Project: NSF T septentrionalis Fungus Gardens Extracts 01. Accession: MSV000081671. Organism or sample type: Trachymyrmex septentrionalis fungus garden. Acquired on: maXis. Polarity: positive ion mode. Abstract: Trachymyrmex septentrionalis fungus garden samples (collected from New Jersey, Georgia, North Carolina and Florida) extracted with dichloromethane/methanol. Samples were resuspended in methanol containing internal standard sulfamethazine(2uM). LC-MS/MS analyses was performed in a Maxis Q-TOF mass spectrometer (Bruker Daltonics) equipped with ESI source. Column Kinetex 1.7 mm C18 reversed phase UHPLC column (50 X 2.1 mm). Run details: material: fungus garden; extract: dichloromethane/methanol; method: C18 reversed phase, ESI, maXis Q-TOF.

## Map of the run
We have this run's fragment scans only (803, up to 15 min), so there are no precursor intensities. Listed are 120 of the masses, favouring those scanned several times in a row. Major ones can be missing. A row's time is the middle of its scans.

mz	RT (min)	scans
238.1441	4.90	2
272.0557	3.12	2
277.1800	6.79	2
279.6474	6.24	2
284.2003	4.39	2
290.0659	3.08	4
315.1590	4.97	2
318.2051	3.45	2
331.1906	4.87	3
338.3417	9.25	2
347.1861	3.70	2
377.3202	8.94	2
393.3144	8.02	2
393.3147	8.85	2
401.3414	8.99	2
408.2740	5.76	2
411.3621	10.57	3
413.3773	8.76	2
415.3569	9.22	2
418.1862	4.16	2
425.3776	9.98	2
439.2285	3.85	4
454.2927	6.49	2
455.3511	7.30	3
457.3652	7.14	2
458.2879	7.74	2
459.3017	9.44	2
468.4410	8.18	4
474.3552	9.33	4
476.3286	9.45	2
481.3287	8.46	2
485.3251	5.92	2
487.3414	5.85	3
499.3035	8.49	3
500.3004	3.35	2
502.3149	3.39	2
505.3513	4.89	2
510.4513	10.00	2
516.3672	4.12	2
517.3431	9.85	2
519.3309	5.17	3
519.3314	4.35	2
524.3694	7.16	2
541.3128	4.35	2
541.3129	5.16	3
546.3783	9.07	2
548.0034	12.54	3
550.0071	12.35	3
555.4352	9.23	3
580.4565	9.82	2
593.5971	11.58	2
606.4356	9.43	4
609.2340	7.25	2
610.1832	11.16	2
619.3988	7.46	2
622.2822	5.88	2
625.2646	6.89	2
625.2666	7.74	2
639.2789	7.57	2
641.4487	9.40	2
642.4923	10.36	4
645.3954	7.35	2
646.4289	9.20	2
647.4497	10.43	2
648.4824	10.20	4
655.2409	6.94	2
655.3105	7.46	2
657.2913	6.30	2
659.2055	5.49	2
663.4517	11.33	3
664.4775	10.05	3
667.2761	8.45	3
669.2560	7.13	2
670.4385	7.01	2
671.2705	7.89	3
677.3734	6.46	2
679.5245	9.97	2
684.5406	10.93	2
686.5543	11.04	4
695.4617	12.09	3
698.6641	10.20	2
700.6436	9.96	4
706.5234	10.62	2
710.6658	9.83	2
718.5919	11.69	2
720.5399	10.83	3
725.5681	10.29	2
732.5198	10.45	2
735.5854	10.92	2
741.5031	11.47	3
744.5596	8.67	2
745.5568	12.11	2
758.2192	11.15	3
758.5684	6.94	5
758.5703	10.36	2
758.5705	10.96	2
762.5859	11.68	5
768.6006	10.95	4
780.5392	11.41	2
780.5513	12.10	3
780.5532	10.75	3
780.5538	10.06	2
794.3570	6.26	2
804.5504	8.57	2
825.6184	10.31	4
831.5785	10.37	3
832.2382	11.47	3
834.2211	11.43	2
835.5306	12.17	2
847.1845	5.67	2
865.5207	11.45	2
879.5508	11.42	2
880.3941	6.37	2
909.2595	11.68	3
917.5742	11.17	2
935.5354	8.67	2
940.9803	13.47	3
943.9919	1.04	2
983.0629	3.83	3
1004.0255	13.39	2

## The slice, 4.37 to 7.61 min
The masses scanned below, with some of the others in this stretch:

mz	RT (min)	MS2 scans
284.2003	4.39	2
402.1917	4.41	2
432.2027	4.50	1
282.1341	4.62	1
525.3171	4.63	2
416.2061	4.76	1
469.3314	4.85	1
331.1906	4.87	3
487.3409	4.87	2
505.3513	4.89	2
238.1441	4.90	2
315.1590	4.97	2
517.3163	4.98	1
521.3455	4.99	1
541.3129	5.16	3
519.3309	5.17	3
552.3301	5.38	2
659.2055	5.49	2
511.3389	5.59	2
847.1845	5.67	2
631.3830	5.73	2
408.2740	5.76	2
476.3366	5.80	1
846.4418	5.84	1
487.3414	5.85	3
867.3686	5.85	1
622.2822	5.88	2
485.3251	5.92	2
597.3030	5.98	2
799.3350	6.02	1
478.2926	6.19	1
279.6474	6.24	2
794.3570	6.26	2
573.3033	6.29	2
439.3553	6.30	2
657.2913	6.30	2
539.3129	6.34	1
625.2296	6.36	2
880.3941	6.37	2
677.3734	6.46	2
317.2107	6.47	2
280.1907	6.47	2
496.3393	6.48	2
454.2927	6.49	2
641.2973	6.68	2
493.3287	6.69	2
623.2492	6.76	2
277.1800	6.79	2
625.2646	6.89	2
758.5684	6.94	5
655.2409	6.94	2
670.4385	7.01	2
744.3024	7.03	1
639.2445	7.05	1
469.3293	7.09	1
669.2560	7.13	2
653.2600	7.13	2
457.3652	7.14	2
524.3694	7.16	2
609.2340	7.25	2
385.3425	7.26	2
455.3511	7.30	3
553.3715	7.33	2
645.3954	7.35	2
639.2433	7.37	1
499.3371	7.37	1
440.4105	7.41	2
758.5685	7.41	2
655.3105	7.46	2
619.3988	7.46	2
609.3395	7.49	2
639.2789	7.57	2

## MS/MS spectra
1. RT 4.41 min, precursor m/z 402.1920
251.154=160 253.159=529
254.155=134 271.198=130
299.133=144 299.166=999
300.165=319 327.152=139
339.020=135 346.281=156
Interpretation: Tentative composition C22H28NO6+. This scan alone may not settle the call.

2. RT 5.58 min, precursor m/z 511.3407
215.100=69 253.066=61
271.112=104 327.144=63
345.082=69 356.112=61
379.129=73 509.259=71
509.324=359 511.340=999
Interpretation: Tentative composition C30H48NaO5+. This scan alone may not settle the call.

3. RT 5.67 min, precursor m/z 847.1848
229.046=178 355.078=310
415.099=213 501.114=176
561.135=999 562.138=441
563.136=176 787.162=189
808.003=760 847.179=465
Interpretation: Tentative composition C43H36NaO17+.
Peak formulas, by exact mass:
- 229.046 C11H10NaO4+
- 355.078 C17H16NaO7+
- 415.099 C19H20NaO9+
- 787.162 C41H32NaO15+ (C2H4O2 lost)
- 847.179 C43H36NaO17+ precursor
Structure candidates for C43H36O17 [M+Na]+, most likely first:
- CC(=O)OC1C(COC(=O)C=Cc2ccc(O)cc2)OC(Oc2c(-c3ccc(O)cc3)oc3cc(O)cc(O)c3c2=O)C(OC(=O)C=Cc2ccc(O)cc2)C1OC(C)=O, p=0.29
- not listed, p=0.71

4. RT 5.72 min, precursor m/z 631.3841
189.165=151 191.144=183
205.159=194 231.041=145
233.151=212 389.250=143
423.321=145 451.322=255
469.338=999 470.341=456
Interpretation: Tentative composition C36H55O9+.

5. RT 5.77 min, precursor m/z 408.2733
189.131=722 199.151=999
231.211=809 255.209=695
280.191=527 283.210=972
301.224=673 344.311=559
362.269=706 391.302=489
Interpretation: Tentative composition C23H38NO5+. Some main peaks are unassigned, so the spectrum may be mixed.

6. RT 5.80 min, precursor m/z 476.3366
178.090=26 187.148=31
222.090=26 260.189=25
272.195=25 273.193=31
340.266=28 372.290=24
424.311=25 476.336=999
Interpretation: Tentative composition C28H46NO5+.

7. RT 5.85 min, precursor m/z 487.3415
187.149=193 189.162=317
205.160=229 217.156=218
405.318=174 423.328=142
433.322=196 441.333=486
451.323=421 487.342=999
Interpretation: Ion formula C30H47O5+; adduct and structure open.

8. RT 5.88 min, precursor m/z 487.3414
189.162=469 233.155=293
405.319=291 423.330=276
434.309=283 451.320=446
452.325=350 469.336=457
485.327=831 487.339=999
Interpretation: Ion C30H47O5+, likely [M+H]+ of C30H46O5; structure open.

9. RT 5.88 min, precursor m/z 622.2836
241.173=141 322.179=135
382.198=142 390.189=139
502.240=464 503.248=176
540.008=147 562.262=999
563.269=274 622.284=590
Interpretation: Tentative composition C29H45NNaO12+. This scan alone may not settle the call.
Peak formulas, by exact mass:
- 322.179 C21H24NO2+
- 382.198 C21H29NNaO4+
- 502.240 C25H37NNaO8+ (C4H8O4 lost)
- 562.262 C27H41NNaO10+ (C2H4O2 lost)
- 563.269 C27H42NNaO10+•
- 622.284 C29H45NNaO12+ precursor

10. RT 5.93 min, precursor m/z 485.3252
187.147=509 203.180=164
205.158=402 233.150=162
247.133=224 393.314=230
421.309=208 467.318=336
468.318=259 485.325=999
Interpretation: Ion formula C30H45O5+; adduct and structure open.

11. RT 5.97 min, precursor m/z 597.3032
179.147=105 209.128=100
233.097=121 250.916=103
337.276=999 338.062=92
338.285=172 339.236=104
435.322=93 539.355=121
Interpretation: Tentative composition C27H50O12P+. This scan alone may not settle the call.

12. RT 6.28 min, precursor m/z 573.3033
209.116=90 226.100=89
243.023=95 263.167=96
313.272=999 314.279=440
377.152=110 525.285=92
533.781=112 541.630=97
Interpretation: Tentatively the lipid LPI 16:0 (C25H49O12P, [M+H]+). This scan alone may not settle the call.
Peak formulas, by exact mass:
- 209.116 C12H17O3+
- 313.272 C19H37O3+

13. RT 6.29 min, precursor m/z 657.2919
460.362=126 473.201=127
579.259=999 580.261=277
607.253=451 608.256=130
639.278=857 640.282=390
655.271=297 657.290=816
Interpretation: Tentative composition C36H41N4O8+. Likely class: Tetrapyrroles and derivatives.
Peak formulas, by exact mass:
- 473.201 C23H29N4O7+ (C13H12O lost)
- 579.259 C34H35N4O5+ (C2H6O3 lost)
- 607.253 C35H35N4O6+
- 639.278 C36H39N4O7+ (H2O lost)
- 657.290 C36H41N4O8+ precursor
Structure candidates for C36H40N4O8 [M+H]+, most likely first:
- Cc1c2[nH]c(c1CCC(=O)O)C=c1[nH]c(c(CCC(=O)O)c1C)=Cc1[nH]c(c(CCC(=O)O)c1C)C=c1[nH]c(c(CCC(=O)O)c1C)=C2, p=0.29
- C=CC1=C(C)C(=CC2=NC(=C3c4[nH]c(Cc5[nH]c(C=O)c(C=O)c5CC)c(C)c4C(O)C3C(=O)OC)C(CCC(=O)OC)C2C)NC1=O (in silico), p=0.04
- C=CC1=C(C)C(=CC2=NC(=C3c4[nH]c(C(O)c5[nH]c(C=O)c(C)c5CC)c(C)c4C(=O)C3C(=O)OC)C(CCC(=O)OC)C2C)NC1=O (in silico), p=0.03
- not listed, p=0.64

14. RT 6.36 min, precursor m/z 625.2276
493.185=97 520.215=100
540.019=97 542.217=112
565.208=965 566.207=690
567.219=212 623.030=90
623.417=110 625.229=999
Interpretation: Losses from the precursor: C2H4O2 to 565.208, C5H8O4 to 493.185.

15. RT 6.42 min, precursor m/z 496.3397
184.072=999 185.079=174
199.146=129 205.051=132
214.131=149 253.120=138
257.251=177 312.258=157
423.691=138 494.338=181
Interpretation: Tentative composition C24H51NO7P+.

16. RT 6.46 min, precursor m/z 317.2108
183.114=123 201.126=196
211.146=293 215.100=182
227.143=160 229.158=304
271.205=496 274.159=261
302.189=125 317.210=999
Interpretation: Ion C20H29O3+, likely [M+H]+ of C20H28O3; structure open.

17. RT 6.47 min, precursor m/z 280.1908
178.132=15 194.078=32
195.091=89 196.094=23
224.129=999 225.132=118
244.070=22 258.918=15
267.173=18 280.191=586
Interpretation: Tentative composition C16H26NO3+. This scan alone may not settle the call.

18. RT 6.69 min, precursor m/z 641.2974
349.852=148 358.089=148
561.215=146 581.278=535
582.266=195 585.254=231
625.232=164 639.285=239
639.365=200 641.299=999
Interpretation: Tentative composition C36H41N4O7+. This scan alone may not settle the call.

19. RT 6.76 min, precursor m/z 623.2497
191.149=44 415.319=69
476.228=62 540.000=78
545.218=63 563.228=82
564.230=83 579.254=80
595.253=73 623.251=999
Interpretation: Tentative composition C35H35N4O7+.

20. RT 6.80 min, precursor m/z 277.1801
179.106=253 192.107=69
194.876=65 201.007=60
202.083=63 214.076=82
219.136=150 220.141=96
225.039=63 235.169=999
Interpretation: Ion C17H25O3+, likely [M+H]+ of C17H24O3; structure open. This scan alone may not settle the call.
Peak formulas, by exact mass:
- 179.106 C11H15O2+ (C6H10O lost)
- 235.169 C15H23O2+ (C2H2O lost)
Structure candidates for C17H24O3 [M+H]+, most likely first:
- (2,6-ditert-butyl-4-formylphenyl) acetate, CC(=O)Oc1c(C(C)(C)C)cc(C=O)cc1C(C)(C)C, p=0.10
- not listed, p=0.90

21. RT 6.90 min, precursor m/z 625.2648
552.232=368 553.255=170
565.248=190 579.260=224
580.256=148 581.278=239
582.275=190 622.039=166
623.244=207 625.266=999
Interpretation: Ion formula C35H37N4O7+; adduct and structure open.

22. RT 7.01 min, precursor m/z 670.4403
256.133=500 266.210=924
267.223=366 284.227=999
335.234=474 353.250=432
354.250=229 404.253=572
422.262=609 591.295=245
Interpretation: Tentative composition C33H60N5O9+. This scan alone may not settle the call.
Peak formulas, by exact mass:
- 256.133 C16H18NO2+
- 266.210 C14H26N4O+•
- 335.234 C22H29N3+•
- 354.250 C17H32N5O3+
- 404.253 C22H34N3O4+
Structure candidates for C33H59N5O9 [M+H]+, most likely first:
- Stephensiolide I, CCCCCCCCCCCC(=O)NC1C(=O)NC(CO)C(=O)NC(CO)C(=O)NC(C(C)C)C(=O)NC(C(C)CC)C(=O)OC1C, p=0.24
- not listed, p=0.76

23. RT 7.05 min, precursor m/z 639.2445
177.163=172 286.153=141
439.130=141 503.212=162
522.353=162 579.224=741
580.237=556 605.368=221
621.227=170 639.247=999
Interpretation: Tentative composition C35H35N4O8+.

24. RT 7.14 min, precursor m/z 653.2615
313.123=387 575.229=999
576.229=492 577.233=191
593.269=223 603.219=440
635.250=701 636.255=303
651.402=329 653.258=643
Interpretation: Ranked ion formulas (unconfirmed): C31H40F3N4O6S+ 0.11; C30H39F2N4O10+ 0.11. Losses from the precursor: H2O to 635.250.

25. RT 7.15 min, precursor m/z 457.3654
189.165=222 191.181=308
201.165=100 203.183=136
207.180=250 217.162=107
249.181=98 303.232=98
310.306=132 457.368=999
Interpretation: Tentative composition C30H49O3+. This scan alone may not settle the call.

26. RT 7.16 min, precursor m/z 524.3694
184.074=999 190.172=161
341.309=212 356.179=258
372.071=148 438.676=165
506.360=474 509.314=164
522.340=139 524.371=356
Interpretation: Ion formula C26H55NO7P+; adduct and structure open.

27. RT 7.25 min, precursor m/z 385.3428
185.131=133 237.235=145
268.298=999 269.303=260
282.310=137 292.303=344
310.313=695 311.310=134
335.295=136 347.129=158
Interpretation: Tentative composition C22H45N2O3+. This scan alone may not settle the call.

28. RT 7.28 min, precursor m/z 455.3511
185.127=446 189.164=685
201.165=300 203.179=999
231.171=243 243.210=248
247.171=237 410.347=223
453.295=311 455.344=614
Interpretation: Ion formula C30H47O3+; adduct and structure open.

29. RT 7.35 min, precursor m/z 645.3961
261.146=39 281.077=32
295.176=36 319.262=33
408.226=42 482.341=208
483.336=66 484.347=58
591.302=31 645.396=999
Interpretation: Tentative composition C35H58NaO9+. This scan alone may not settle the call.

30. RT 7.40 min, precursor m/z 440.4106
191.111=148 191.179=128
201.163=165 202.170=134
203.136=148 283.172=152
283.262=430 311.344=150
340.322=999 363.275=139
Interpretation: Tentative composition C27H54NO3+. This scan alone may not settle the call.
Peak formulas, by exact mass:
- 191.179 C14H23+
- 201.163 C15H21+
- 283.262 C18H35O2+ (C9H19NO lost)
- 340.322 C21H42NO2+ (C6H12O lost)

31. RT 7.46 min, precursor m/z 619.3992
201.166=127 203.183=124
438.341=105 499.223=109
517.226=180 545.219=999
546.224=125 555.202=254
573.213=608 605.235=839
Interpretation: Ion formula C39H55O6+; adduct and structure open. This scan alone may not settle the call. Some main peaks are unassigned, so the spectrum may be mixed.

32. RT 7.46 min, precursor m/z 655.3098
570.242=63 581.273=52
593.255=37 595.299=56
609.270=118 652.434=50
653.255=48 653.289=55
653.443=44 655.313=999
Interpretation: Tentative composition C37H43N4O7+. This scan alone may not settle the call.

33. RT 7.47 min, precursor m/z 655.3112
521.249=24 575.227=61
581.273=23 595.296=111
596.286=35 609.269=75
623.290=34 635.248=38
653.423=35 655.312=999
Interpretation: Tentative composition C37H43N4O7+. This scan alone may not settle the call.

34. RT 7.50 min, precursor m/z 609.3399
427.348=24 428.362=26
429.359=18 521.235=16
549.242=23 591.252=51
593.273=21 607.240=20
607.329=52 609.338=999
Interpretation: Tentative composition C34H50NaO8+. This ion alone may not settle the call.

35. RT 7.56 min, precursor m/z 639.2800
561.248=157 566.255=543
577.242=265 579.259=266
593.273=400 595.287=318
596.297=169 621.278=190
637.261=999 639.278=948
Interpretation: Tentative composition C36H39N4O7+. This scan alone may not settle the call.

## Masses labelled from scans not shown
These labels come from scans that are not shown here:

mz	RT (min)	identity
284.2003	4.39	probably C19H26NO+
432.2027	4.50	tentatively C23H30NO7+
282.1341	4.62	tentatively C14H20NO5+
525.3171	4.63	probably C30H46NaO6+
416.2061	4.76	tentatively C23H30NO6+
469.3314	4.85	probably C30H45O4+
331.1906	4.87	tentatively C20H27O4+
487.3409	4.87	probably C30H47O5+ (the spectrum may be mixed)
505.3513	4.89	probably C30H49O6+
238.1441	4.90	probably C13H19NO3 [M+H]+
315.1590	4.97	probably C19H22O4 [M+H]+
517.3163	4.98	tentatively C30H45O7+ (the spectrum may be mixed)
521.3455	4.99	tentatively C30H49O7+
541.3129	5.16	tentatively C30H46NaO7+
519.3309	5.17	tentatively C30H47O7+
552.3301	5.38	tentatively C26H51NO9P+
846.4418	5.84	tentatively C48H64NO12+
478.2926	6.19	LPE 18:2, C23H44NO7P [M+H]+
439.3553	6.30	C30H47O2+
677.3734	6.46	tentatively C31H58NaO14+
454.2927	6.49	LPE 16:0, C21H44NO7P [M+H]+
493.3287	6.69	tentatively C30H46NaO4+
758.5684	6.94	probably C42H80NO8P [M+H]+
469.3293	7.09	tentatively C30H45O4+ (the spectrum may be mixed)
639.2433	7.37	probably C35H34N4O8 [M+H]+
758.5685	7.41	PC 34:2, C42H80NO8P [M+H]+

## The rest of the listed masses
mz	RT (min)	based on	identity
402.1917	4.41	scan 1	tentatively C22H28NO6+
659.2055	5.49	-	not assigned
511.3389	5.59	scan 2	tentatively C30H48NaO5+
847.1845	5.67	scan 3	tentatively C43H36NaO17+
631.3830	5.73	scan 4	tentatively C36H55O9+
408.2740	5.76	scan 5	tentatively C23H38NO5+ (the spectrum may be mixed)
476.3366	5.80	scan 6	tentatively C28H46NO5+
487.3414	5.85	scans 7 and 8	probably C30H46O5 [M+H]+
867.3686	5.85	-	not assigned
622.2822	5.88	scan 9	tentatively C29H45NNaO12+
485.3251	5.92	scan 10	probably C30H45O5+
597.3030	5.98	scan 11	tentatively C27H50O12P+
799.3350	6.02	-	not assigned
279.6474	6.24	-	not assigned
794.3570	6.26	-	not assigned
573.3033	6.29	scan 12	tentatively LPI 16:0, C25H49O12P [M+H]+
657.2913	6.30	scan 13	tentatively C36H41N4O8+
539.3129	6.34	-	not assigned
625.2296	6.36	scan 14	not assigned
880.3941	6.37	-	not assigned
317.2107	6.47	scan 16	probably C20H28O3 [M+H]+
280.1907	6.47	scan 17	tentatively C16H26NO3+
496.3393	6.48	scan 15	tentatively C24H51NO7P+
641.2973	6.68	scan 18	tentatively C36H41N4O7+
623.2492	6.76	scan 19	tentatively C35H35N4O7+
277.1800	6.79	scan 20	probably C17H24O3 [M+H]+
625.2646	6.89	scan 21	probably C35H37N4O7+
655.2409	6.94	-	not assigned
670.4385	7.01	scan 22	tentatively C33H60N5O9+
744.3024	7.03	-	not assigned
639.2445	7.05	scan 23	tentatively C35H35N4O8+
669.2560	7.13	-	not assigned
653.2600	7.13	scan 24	not assigned
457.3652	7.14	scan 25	tentatively C30H49O3+
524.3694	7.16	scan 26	probably C26H55NO7P+
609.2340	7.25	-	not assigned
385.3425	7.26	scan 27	tentatively C22H45N2O3+
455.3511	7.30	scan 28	probably C30H47O3+
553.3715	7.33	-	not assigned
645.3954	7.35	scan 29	tentatively C35H58NaO9+
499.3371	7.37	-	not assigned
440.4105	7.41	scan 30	tentatively C27H54NO3+
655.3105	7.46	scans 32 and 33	tentatively C37H43N4O7+
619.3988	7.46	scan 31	probably C39H55O6+ (the spectrum may be mixed)
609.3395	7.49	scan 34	tentatively C34H50NaO8+
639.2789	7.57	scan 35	tentatively C36H39N4O7+